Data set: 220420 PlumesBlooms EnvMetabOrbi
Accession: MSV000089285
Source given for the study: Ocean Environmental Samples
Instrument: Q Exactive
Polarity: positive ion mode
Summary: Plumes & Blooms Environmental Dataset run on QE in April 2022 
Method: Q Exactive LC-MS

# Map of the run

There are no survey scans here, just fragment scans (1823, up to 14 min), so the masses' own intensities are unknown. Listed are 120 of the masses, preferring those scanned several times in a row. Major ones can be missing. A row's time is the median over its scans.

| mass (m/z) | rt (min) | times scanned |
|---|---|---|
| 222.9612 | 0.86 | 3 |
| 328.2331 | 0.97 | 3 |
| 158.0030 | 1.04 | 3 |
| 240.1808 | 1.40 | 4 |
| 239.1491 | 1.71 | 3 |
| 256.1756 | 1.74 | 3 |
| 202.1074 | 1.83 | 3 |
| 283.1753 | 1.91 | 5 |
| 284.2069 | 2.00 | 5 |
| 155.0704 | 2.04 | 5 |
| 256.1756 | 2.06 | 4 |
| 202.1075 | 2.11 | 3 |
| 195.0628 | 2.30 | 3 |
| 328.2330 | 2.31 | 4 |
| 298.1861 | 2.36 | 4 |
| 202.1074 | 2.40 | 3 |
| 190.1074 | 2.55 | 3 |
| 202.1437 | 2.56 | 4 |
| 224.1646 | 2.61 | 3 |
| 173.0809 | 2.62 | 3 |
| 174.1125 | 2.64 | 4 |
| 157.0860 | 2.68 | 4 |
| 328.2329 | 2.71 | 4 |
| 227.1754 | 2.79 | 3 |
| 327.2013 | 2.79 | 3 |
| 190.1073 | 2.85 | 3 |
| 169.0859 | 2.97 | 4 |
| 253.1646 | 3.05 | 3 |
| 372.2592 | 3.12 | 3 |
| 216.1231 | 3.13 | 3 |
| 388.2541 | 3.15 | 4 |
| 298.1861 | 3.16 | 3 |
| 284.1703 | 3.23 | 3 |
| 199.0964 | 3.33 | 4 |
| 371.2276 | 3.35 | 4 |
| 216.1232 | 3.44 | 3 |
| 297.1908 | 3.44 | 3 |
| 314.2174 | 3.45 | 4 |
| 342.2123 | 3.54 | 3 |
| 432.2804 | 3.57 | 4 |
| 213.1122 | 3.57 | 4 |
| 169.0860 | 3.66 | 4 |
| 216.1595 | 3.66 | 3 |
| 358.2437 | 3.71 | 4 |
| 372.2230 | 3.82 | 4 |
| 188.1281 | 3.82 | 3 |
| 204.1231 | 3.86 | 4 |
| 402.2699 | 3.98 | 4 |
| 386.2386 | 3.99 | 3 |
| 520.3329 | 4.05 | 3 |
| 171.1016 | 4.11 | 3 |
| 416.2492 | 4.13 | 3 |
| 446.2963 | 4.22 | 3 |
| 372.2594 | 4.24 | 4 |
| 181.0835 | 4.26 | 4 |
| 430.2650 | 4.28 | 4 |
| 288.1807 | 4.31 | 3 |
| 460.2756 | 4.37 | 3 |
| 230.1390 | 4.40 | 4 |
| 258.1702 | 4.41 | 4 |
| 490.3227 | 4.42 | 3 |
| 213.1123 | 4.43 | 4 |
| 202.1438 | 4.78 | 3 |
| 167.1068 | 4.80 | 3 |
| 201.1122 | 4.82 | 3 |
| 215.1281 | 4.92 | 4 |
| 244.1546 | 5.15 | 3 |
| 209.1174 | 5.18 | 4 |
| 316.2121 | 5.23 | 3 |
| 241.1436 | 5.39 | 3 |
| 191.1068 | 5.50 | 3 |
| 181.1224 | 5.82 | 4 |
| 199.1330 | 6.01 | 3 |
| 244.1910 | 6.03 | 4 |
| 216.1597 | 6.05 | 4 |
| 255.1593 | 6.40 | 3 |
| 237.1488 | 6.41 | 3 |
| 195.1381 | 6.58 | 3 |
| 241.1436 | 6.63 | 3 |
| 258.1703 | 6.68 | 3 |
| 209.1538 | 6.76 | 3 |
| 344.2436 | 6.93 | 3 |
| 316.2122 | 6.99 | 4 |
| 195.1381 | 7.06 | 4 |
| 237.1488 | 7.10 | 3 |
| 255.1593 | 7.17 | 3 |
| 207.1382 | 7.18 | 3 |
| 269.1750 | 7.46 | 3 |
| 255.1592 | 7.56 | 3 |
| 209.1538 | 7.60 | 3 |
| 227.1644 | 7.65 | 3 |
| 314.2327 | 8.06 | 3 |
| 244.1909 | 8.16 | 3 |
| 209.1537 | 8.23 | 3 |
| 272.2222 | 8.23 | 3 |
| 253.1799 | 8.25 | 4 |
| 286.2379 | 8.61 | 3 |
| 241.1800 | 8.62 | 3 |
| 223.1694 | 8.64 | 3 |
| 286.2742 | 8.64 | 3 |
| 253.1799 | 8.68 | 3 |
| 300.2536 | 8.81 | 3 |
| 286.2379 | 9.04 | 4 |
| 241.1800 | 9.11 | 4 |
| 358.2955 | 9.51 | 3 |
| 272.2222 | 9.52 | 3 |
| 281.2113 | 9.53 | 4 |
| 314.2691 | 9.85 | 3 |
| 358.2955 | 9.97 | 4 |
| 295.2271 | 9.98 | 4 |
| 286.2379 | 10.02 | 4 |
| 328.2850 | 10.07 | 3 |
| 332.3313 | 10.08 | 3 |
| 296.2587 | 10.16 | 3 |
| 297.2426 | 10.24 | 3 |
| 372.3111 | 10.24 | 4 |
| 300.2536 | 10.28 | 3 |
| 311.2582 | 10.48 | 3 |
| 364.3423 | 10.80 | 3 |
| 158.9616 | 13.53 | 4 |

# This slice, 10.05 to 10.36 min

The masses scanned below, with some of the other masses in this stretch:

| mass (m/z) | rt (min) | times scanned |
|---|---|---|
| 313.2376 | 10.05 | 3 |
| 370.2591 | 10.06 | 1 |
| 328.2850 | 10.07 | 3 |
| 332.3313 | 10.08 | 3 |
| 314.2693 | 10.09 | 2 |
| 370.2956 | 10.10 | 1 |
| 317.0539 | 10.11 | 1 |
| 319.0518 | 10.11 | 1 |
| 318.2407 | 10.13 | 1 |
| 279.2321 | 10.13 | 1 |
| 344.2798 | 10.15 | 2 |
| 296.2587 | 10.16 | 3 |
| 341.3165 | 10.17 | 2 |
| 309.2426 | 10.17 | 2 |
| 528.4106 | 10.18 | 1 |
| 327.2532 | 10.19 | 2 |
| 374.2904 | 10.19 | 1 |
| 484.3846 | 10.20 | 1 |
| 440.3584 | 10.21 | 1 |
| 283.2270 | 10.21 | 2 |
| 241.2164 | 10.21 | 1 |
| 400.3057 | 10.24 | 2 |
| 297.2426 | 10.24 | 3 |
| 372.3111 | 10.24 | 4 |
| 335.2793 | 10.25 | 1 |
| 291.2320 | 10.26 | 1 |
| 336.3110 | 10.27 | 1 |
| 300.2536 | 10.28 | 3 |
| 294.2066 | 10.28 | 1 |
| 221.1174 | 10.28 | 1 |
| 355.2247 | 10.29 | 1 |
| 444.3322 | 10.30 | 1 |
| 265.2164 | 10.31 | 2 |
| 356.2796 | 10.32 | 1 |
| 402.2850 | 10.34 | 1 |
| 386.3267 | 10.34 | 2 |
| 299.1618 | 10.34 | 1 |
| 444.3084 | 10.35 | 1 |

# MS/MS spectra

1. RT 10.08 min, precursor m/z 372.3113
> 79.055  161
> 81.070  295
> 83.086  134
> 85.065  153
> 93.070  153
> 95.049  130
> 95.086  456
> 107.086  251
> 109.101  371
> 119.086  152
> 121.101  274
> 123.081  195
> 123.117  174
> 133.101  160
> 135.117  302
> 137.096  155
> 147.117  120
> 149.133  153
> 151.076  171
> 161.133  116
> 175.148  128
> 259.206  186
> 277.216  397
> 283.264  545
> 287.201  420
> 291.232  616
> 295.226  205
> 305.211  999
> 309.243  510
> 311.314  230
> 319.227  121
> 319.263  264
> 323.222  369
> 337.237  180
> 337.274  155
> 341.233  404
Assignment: Ion C21H42NO4+, likely [M+NH4]+ of C21H38O4; structure open. Confidence 0.96.
Assigned peaks:
- 337.274 C21H37O3+ (loss of H2O + NH3)
- 319.263 C21H35O2+ (loss of 2 H2O + NH3)
- 309.243 C19H33O3+
- 291.232 C19H31O2+
- 283.264 C18H35O2+ (loss of C3H7NO2)
- 277.216 C18H29O2+
- 259.206 C18H27O+
- 175.148 C13H19+
- 161.133 C12H17+
- 151.076 C9H11O2+
- 149.133 C11H17+
- 147.117 C11H15+
- 137.096 C9H13O+
- 135.117 C10H15+
- 123.117 C9H15+
- 123.081 C8H11O+
- 119.086 C9H11+
- 109.101 C8H13+
- 107.086 C8H11+
- 95.086 C7H11+
- 95.049 C6H7O+
- 93.070 C7H9+
- 85.065 C5H9O+
- 83.086 C6H11+
- 81.070 C6H9+
- 79.055 C6H7+

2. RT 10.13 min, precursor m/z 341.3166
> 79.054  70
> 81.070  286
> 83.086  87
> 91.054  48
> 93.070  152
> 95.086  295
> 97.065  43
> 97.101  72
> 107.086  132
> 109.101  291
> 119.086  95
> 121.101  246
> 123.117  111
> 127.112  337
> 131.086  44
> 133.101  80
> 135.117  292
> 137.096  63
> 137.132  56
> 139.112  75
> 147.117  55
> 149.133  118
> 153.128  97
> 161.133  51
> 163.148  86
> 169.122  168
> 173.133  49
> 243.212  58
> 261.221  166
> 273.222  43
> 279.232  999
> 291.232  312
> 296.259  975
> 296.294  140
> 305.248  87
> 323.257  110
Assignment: Best ion formula, uncertain: C20H41N2O2+. This scan alone may not settle the call. Confidence 0.72.
Assigned peaks:
- 296.294 C19H38NO+ (loss of CH3NO)
- 296.259 C18H34NO2+ (loss of C2H7N)
- 173.133 C13H17+
- 169.122 C10H17O2+
- 163.148 C12H19+
- 161.133 C12H17+
- 153.128 C10H17O+
- 149.133 C11H17+
- 147.117 C11H15+
- 139.112 C9H15O+
- 137.132 C10H17+
- 137.096 C9H13O+
- 135.117 C10H15+
- 131.086 C10H11+
- 127.112 C8H15O+
- 123.117 C9H15+
- 119.086 C9H11+
- 109.101 C8H13+
- 107.086 C8H11+
- 97.101 C7H13+
- 97.065 C6H9O+
- 95.086 C7H11+
- 93.070 C7H9+
- 91.054 C7H7+
- 83.086 C6H11+
- 81.070 C6H9+
- 79.054 C6H7+
Possible structures for C20H40N2O2 [M+H]+ (probability):
- CC(C)CCC(CC(=O)NCCCN(C)C)C1CCOC(C)(C)C1: 0.27
- something else: 0.73

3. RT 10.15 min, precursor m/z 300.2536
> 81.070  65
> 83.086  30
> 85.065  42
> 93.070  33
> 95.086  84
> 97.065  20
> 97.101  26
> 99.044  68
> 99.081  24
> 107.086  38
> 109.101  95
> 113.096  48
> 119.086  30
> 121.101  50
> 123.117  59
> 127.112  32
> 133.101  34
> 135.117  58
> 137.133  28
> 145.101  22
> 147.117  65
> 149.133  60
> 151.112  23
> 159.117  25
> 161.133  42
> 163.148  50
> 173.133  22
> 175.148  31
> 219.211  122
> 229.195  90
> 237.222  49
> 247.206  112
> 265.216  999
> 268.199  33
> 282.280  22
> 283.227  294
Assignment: Ion C17H34NO3+, likely [M+NH4]+ of C17H30O3; structure open. Confidence 0.97.
Assigned peaks:
- 283.227 C17H31O3+ (loss of NH3)
- 265.216 C17H29O2+ (loss of H2O + NH3)
- 247.206 C17H27O+ (loss of 2 H2O + NH3)
- 237.222 C16H29O+ (loss of CH5NO2)
- 229.195 C17H25+
- 219.211 C16H27+
- 163.148 C12H19+
- 161.133 C12H17+
- 149.133 C11H17+
- 147.117 C11H15+
- 135.117 C10H15+
- 123.117 C9H15+
- 113.096 C7H13O+
- 109.101 C8H13+
- 99.044 C5H7O2+
- 95.086 C7H11+
- 85.065 C5H9O+
- 81.070 C6H9+

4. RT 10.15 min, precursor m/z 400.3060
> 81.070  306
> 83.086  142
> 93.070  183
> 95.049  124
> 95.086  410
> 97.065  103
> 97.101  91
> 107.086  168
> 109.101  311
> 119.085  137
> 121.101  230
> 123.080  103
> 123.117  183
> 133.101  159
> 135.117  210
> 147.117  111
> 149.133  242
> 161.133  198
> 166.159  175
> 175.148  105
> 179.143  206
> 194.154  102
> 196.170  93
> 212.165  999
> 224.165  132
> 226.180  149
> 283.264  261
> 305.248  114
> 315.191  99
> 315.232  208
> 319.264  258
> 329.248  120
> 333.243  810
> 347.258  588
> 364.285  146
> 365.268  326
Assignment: Best ion formula, uncertain: C22H42NO5+. Confidence 0.85.
Assigned peaks:
- 365.268 C22H37O4+ (loss of H2O + NH3)
- 364.285 C22H38NO3+ (loss of 2 H2O)
- 347.258 C22H35O3+ (loss of 2 H2O + NH3)
- 333.243 C21H33O3+
- 329.248 C22H33O2+
- 319.264 C21H35O2+
- 315.232 C21H31O2+
- 305.248 C20H33O2+
- 283.264 C18H35O2+
- 226.180 C13H24NO2+
- 224.165 C13H22NO2+
- 212.165 C12H22NO2+
- 196.170 C12H22NO+
- 194.154 C12H20NO+
- 179.143 C12H19O+
- 175.148 C13H19+
- 166.159 C11H20N+
- 161.133 C12H17+
- 149.133 C11H17+
- 147.117 C11H15+
- 135.117 C10H15+
- 123.117 C9H15+
- 123.080 C8H11O+
- 119.085 C9H11+
- 109.101 C8H13+
- 107.086 C8H11+
- 97.101 C7H13+
- 97.065 C6H9O+
- 95.086 C7H11+
- 95.049 C6H7O+
- 93.070 C7H9+
- 83.086 C6H11+
- 81.070 C6H9+

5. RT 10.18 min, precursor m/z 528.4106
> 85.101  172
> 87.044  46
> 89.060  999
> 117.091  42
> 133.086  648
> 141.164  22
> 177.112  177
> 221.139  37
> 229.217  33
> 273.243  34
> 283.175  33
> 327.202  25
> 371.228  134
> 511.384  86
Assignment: [M+NH4]+ of C26H54O9; a weak lead is CCCCCCCCCCOCCOCCOCCOCCOCCOCCOCCOCCO or something close to it. Confidence 0.70. Likely class: Organooxygen compounds.
Assigned peaks:
- 511.384 C26H55O9+ (loss of NH3)
- 371.228 C16H35O9+
- 177.112 C8H17O4+
- 117.091 C6H13O2+
- 89.060 C4H9O2+
- 87.044 C4H7O2+
- 85.101 C6H13+

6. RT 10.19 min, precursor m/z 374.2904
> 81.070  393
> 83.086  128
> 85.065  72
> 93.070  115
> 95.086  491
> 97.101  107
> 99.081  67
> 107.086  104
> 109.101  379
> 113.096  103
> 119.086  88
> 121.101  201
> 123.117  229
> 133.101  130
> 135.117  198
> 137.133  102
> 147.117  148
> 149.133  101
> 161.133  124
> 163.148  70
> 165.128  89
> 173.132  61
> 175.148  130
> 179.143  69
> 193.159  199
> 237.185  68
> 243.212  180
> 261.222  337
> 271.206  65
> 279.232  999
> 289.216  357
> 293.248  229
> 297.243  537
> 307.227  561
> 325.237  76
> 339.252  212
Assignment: Ion C20H40NO5+, likely [M+NH4]+ of C20H36O5; structure open. Confidence 0.97.
Assigned peaks:
- 325.237 C19H33O4+
- 307.227 C19H31O3+
- 297.243 C18H33O3+ (loss of C2H7NO2)
- 293.248 C19H33O2+
- 289.216 C19H29O2+
- 279.232 C18H31O2+
- 271.206 C19H27O+
- 261.222 C18H29O+
- 243.212 C18H27+
- 193.159 C13H21O+
- 179.143 C12H19O+
- 175.148 C13H19+
- 173.132 C13H17+
- 165.128 C11H17O+
- 163.148 C12H19+
- 161.133 C12H17+
- 149.133 C11H17+
- 147.117 C11H15+
- 137.133 C10H17+
- 135.117 C10H15+
- 123.117 C9H15+
- 119.086 C9H11+
- 113.096 C7H13O+
- 109.101 C8H13+
- 107.086 C8H11+
- 99.081 C6H11O+
- 97.101 C7H13+
- 95.086 C7H11+
- 93.070 C7H9+
- 85.065 C5H9O+
- 83.086 C6H11+
- 81.070 C6H9+

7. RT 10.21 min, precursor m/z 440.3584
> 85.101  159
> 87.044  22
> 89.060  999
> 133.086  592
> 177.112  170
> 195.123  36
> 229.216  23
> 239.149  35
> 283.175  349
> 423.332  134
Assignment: Ion C22H50NO7+, likely [M+NH4]+ of C22H46O7; structure open. Confidence 0.99. Likely class: Organooxygen compounds.
Assigned peaks:
- 423.332 C22H47O7+ (loss of NH3)
- 283.175 C12H27O7+
- 177.112 C8H17O4+
- 89.060 C4H9O2+
- 85.101 C6H13+
Possible structures for C22H46O7 [M+NH4]+ (probability):
- CCCCCCCCCCOCCOCCOCCOCCOCCOCCO: 0.45
- CC(C)CCCCCCCOCCOCCOCCOCCOCCOCCO: 0.06
- something else: 0.49

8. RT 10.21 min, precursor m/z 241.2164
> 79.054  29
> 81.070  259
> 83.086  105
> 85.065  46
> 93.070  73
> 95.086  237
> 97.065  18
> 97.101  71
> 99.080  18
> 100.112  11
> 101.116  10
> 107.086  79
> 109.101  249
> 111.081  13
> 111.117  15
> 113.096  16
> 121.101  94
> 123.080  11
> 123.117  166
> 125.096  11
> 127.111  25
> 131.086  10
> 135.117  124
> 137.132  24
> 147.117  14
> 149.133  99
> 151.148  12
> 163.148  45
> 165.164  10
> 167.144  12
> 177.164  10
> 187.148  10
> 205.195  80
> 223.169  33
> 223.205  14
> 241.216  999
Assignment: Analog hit: FA 20:2 | [M+H]+ | delta -68.0626 | -C5H8. (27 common, 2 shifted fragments) Likely C15H28O2, observed as [M+H]+. The scaffold is a hypothesis.
Assigned peaks:
- 241.216 C15H29O2+ precursor
- 205.195 C15H25+ (loss of 2 H2O)
- 177.164 C13H21+
- 163.148 C12H19+
- 151.148 C11H19+ (loss of C4H10O2)
- 137.132 C10H17+
- 123.117 C9H15+
- 123.080 C8H11O+
- 111.117 C8H15+
- 111.081 C7H11O+
- 109.101 C8H13+
- 107.086 C8H11+
- 99.080 C6H11O+
- 97.101 C7H13+
- 97.065 C6H9O+
- 95.086 C7H11+
- 93.070 C7H9+
- 85.065 C5H9O+
- 83.086 C6H11+
- 81.070 C6H9+
- 79.054 C6H7+

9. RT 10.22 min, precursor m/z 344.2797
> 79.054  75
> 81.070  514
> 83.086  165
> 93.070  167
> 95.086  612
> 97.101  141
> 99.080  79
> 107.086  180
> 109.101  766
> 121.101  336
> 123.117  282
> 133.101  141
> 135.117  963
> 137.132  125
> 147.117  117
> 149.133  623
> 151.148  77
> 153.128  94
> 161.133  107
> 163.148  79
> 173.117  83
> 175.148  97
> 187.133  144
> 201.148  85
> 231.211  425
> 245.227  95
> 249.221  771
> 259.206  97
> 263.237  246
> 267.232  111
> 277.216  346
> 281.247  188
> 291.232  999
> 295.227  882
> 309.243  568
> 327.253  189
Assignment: Ion C19H38NO4+, likely [M+NH4]+ of C19H34O4; structure open. Confidence 0.94.
Assigned peaks:
- 327.253 C19H35O4+ (loss of NH3)
- 309.243 C19H33O3+ (loss of H2O + NH3)
- 295.227 C18H31O3+
- 291.232 C19H31O2+ (loss of 2 H2O + NH3)
- 281.247 C18H33O2+ (loss of CH5NO2)
- 277.216 C18H29O2+
- 267.232 C17H31O2+ (loss of C2H7NO2)
- 263.237 C18H31O+
- 259.206 C18H27O+
- 249.221 C17H29O+
- 245.227 C18H29+
- 231.211 C17H27+
- 201.148 C11H21O3+
- 187.133 C10H19O3+
- 175.148 C13H19+
- 173.117 C9H17O3+
- 163.148 C12H19+
- 161.133 C12H17+
- 153.128 C10H17O+
- 151.148 C11H19+
- 149.133 C11H17+
- 147.117 C11H15+
- 137.132 C10H17+
- 135.117 C10H15+
- 123.117 C9H15+
- 109.101 C8H13+
- 107.086 C8H11+
- 99.080 C6H11O+
- 97.101 C7H13+
- 95.086 C7H11+
- 93.070 C7H9+
- 83.086 C6H11+
- 81.070 C6H9+
- 79.054 C6H7+

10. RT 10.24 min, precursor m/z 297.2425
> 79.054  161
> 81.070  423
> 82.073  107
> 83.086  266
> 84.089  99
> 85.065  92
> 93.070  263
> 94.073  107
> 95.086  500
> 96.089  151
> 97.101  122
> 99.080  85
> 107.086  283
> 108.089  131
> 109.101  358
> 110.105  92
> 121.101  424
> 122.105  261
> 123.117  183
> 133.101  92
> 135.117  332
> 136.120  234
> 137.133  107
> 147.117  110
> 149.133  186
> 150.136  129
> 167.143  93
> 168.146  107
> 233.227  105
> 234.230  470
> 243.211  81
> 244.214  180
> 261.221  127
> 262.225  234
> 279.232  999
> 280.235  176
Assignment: The ion is C18H33O3+. Confidence 1.00.
Assigned peaks:
- 279.232 C18H31O2+ (loss of H2O)
- 261.221 C18H29O+ (loss of 2 H2O)
- 243.211 C18H27+ (loss of 3 H2O)
- 233.227 C17H29+ (loss of CH2O2 + H2O)
- 167.143 C11H19O+
- 149.133 C11H17+
- 147.117 C11H15+
- 137.133 C10H17+
- 135.117 C10H15+
- 123.117 C9H15+
- 109.101 C8H13+
- 107.086 C8H11+
- 99.080 C6H11O+
- 97.101 C7H13+
- 95.086 C7H11+
- 93.070 C7H9+
- 85.065 C5H9O+
- 83.086 C6H11+
- 81.070 C6H9+
- 79.054 C6H7+

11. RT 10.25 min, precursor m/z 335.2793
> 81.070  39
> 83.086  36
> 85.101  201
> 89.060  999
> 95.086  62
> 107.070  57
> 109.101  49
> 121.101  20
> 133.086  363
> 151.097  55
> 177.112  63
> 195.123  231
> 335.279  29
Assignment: Ion C18H39O5+, likely [M+H]+ of C18H38O5; structure open. Confidence 0.99. Likely class: Organooxygen compounds.
Assigned peaks:
- 335.279 C18H39O5+ precursor
- 195.123 C8H19O5+
- 151.097 C6H15O4+
- 109.101 C8H13+
- 107.070 C4H11O3+
- 95.086 C7H11+
- 85.101 C6H13+

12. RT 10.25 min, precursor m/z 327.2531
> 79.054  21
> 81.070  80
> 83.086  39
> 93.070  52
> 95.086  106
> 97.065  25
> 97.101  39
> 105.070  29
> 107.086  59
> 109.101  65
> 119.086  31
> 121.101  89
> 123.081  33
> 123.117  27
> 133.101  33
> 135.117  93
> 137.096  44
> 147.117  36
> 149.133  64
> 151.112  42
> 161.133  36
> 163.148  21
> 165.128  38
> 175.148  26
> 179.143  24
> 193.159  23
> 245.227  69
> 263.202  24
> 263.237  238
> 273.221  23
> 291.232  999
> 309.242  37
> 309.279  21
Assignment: The ion is C19H35O4+. Confidence 1.00.
Assigned peaks:
- 291.232 C19H31O2+ (loss of 2 H2O)
- 263.237 C18H31O+ (loss of CH2O2 + H2O)
- 245.227 C18H29+
- 151.112 C10H15O+
- 149.133 C11H17+
- 137.096 C9H13O+
- 135.117 C10H15+
- 109.101 C8H13+
- 107.086 C8H11+
- 95.086 C7H11+
- 93.070 C7H9+
- 81.070 C6H9+

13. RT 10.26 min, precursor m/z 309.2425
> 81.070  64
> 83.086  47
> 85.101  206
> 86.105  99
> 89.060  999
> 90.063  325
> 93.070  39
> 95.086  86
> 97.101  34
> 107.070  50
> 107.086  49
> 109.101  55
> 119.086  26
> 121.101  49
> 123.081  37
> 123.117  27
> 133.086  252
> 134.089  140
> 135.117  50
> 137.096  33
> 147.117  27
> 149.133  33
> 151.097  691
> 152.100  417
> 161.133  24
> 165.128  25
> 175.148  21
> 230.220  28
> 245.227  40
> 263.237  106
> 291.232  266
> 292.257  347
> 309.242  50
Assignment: The ion is C19H33O3+. Some main peaks are unassigned, so the spectrum may be mixed.

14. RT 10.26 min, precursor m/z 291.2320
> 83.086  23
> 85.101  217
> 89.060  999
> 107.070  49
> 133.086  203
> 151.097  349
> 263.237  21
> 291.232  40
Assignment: The ion is C19H31O2+. Confidence 0.99.
Assigned peaks:
- 291.232 C19H31O2+ precursor
- 85.101 C6H13+

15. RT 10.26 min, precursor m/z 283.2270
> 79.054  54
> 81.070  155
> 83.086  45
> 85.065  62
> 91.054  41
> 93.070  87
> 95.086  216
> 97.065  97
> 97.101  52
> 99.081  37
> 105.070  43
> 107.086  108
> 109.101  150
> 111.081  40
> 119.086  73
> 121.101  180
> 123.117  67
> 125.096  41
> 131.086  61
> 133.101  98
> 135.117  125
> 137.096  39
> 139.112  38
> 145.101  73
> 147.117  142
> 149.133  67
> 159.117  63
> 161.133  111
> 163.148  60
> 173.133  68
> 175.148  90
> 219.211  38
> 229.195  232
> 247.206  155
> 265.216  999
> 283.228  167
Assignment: Comes out with scan 3, and together they fit one molecule, C17H30O3, as [M+NH4]+ there and [M+H]+ here. So this ion is probably C17H31O3+.
Assigned peaks:
- 283.228 C17H31O3+ precursor
- 265.216 C17H29O2+ (loss of H2O)
- 247.206 C17H27O+ (loss of 2 H2O)
- 229.195 C17H25+ (loss of 3 H2O)
- 219.211 C16H27+ (loss of CH2O2 + H2O)
- 163.148 C12H19+
- 149.133 C11H17+
- 147.117 C11H15+
- 145.101 C11H13+
- 139.112 C9H15O+
- 137.096 C9H13O+
- 135.117 C10H15+
- 131.086 C10H11+
- 125.096 C8H13O+
- 123.117 C9H15+
- 119.086 C9H11+
- 111.081 C7H11O+
- 109.101 C8H13+
- 107.086 C8H11+
- 105.070 C8H9+
- 99.081 C6H11O+
- 97.101 C7H13+
- 97.065 C6H9O+
- 95.086 C7H11+
- 93.070 C7H9+
- 91.054 C7H7+
- 85.065 C5H9O+
- 83.086 C6H11+
- 81.070 C6H9+
- 79.054 C6H7+

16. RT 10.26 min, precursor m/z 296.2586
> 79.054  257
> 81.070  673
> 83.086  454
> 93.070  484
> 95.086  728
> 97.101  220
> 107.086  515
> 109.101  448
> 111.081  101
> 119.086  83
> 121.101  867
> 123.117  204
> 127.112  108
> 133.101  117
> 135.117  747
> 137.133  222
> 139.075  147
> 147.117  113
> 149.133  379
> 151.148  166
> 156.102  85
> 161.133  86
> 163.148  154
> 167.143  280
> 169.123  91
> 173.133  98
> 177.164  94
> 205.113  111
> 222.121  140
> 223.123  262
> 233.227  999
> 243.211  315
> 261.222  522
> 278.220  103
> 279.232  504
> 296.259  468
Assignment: The ion is C18H34NO2+. Confidence 0.98.
Assigned peaks:
- 296.259 C18H34NO2+ precursor
- 279.232 C18H31O2+ (loss of NH3)
- 261.222 C18H29O+ (loss of H2O + NH3)
- 243.211 C18H27+ (loss of 2 H2O + NH3)
- 233.227 C17H29+ (loss of CH5NO2)
- 177.164 C13H21+
- 169.123 C10H17O2+
- 167.143 C11H19O+
- 163.148 C12H19+
- 161.133 C12H17+
- 156.102 C8H14NO2+
- 151.148 C11H19+
- 149.133 C11H17+
- 147.117 C11H15+
- 139.075 C8H11O2+
- 137.133 C10H17+
- 135.117 C10H15+
- 127.112 C8H15O+
- 123.117 C9H15+
- 119.086 C9H11+
- 111.081 C7H11O+
- 109.101 C8H13+
- 107.086 C8H11+
- 97.101 C7H13+
- 95.086 C7H11+
- 93.070 C7H9+
- 83.086 C6H11+
- 81.070 C6H9+
- 79.054 C6H7+

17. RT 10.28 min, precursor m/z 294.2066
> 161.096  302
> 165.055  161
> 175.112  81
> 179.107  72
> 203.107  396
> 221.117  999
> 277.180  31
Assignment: The ion is C17H28NO3+. Confidence 1.00. Likely class: Benzene and substituted derivatives.
Assigned peaks:
- 221.117 C13H17O3+ (loss of C4H11N)
- 179.107 C11H15O2+
- 175.112 C12H15O+
- 165.055 C9H9O3+
- 161.096 C11H13O+

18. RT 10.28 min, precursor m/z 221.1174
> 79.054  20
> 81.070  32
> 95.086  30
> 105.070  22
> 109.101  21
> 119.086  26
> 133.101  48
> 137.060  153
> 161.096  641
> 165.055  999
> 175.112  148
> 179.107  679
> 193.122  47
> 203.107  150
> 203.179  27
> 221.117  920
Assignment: The ion is C13H17O3+. Confidence 1.00.
Assigned peaks:
- 221.117 C13H17O3+ precursor
- 203.107 C13H15O2+ (loss of H2O)
- 193.122 C12H17O2+ (loss of CO)
- 179.107 C11H15O2+ (loss of C2H2O)
- 175.112 C12H15O+ (loss of CH2O2)
- 165.055 C9H9O3+ (loss of C4H8)
- 161.096 C11H13O+ (loss of C2H4O2)
- 137.060 C8H9O2+ (loss of C5H8O)

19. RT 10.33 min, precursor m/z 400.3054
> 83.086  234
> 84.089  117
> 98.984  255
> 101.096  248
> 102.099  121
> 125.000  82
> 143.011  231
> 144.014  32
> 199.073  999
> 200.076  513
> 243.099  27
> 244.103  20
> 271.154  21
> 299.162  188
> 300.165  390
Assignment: Best ion formula, uncertain: C22H42NO5+. This scan alone may not settle the call. Some main peaks are unassigned, so the spectrum may be mixed.

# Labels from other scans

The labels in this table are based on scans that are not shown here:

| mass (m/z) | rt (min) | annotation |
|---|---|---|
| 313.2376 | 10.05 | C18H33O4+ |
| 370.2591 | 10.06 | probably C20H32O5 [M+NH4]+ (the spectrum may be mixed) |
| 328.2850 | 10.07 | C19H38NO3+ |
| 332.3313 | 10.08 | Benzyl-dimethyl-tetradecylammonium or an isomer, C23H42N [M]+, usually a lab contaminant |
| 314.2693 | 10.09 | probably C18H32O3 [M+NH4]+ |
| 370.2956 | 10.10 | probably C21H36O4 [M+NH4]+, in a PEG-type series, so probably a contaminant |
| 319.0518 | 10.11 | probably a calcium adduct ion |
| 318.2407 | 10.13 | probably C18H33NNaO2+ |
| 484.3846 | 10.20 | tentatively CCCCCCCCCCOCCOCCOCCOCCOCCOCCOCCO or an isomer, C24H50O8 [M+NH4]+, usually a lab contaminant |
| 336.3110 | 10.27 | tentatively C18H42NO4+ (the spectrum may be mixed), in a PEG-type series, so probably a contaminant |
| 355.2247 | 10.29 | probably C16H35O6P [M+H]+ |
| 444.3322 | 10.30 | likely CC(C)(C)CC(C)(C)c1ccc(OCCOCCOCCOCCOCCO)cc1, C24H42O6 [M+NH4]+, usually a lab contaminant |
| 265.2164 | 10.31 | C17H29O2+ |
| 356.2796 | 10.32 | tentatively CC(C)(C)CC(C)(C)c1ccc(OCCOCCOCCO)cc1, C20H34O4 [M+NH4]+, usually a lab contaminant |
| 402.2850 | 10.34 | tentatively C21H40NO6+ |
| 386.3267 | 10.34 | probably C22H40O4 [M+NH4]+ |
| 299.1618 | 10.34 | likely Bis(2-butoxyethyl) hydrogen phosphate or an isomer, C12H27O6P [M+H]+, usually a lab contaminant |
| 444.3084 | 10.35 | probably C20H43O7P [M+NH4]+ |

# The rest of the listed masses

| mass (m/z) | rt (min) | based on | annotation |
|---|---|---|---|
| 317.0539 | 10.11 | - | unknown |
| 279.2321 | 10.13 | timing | probably [M+H-H2O]+ of the molecule that gives 314.2693 (C18H32O3) |
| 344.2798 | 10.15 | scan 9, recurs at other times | probably C19H34O4 [M+NH4]+ (perhaps background, or a peak's tail) |
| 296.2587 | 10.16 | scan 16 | C18H34NO2+ |
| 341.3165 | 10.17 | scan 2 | tentatively C20H41N2O2+ |
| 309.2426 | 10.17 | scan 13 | probably C19H33O3+ (the spectrum may be mixed) |
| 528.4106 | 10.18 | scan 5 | tentatively CCCCCCCCCCOCCOCCOCCOCCOCCOCCOCCOCCO or an isomer, C26H54O9 [M+NH4]+, usually a lab contaminant |
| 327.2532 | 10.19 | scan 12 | C19H35O4+ |
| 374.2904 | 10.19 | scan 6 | probably C20H36O5 [M+NH4]+ |
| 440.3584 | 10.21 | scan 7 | probably C22H46O7 [M+NH4]+ |
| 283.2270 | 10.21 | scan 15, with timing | probably [M+H]+ of the molecule that gives 300.2536 (C17H30O3) |
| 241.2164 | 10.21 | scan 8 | probably C15H28O2 [M+H]+ |
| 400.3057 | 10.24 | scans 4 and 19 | tentatively C22H42NO5+ |
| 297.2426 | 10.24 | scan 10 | C18H33O3+ |
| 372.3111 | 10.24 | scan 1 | probably C21H38O4 [M+NH4]+ |
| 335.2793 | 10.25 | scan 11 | probably C18H38O5 [M+H]+ |
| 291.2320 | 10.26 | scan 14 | C19H31O2+ |
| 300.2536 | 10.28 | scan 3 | probably C17H30O3 [M+NH4]+ |
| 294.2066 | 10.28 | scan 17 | C17H28NO3+ |
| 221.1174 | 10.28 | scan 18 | C13H17O3+ |

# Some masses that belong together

- At 10.09 min, 2 masses probably come from one molecule, C18H32O3: 314.2693 [M+NH4]+ and 279.2321 [M+H-H2O]+.
- At 10.28 min, 2 masses probably come from one molecule, C17H30O3: 300.2536 [M+NH4]+ and 283.2270 [M+H]+.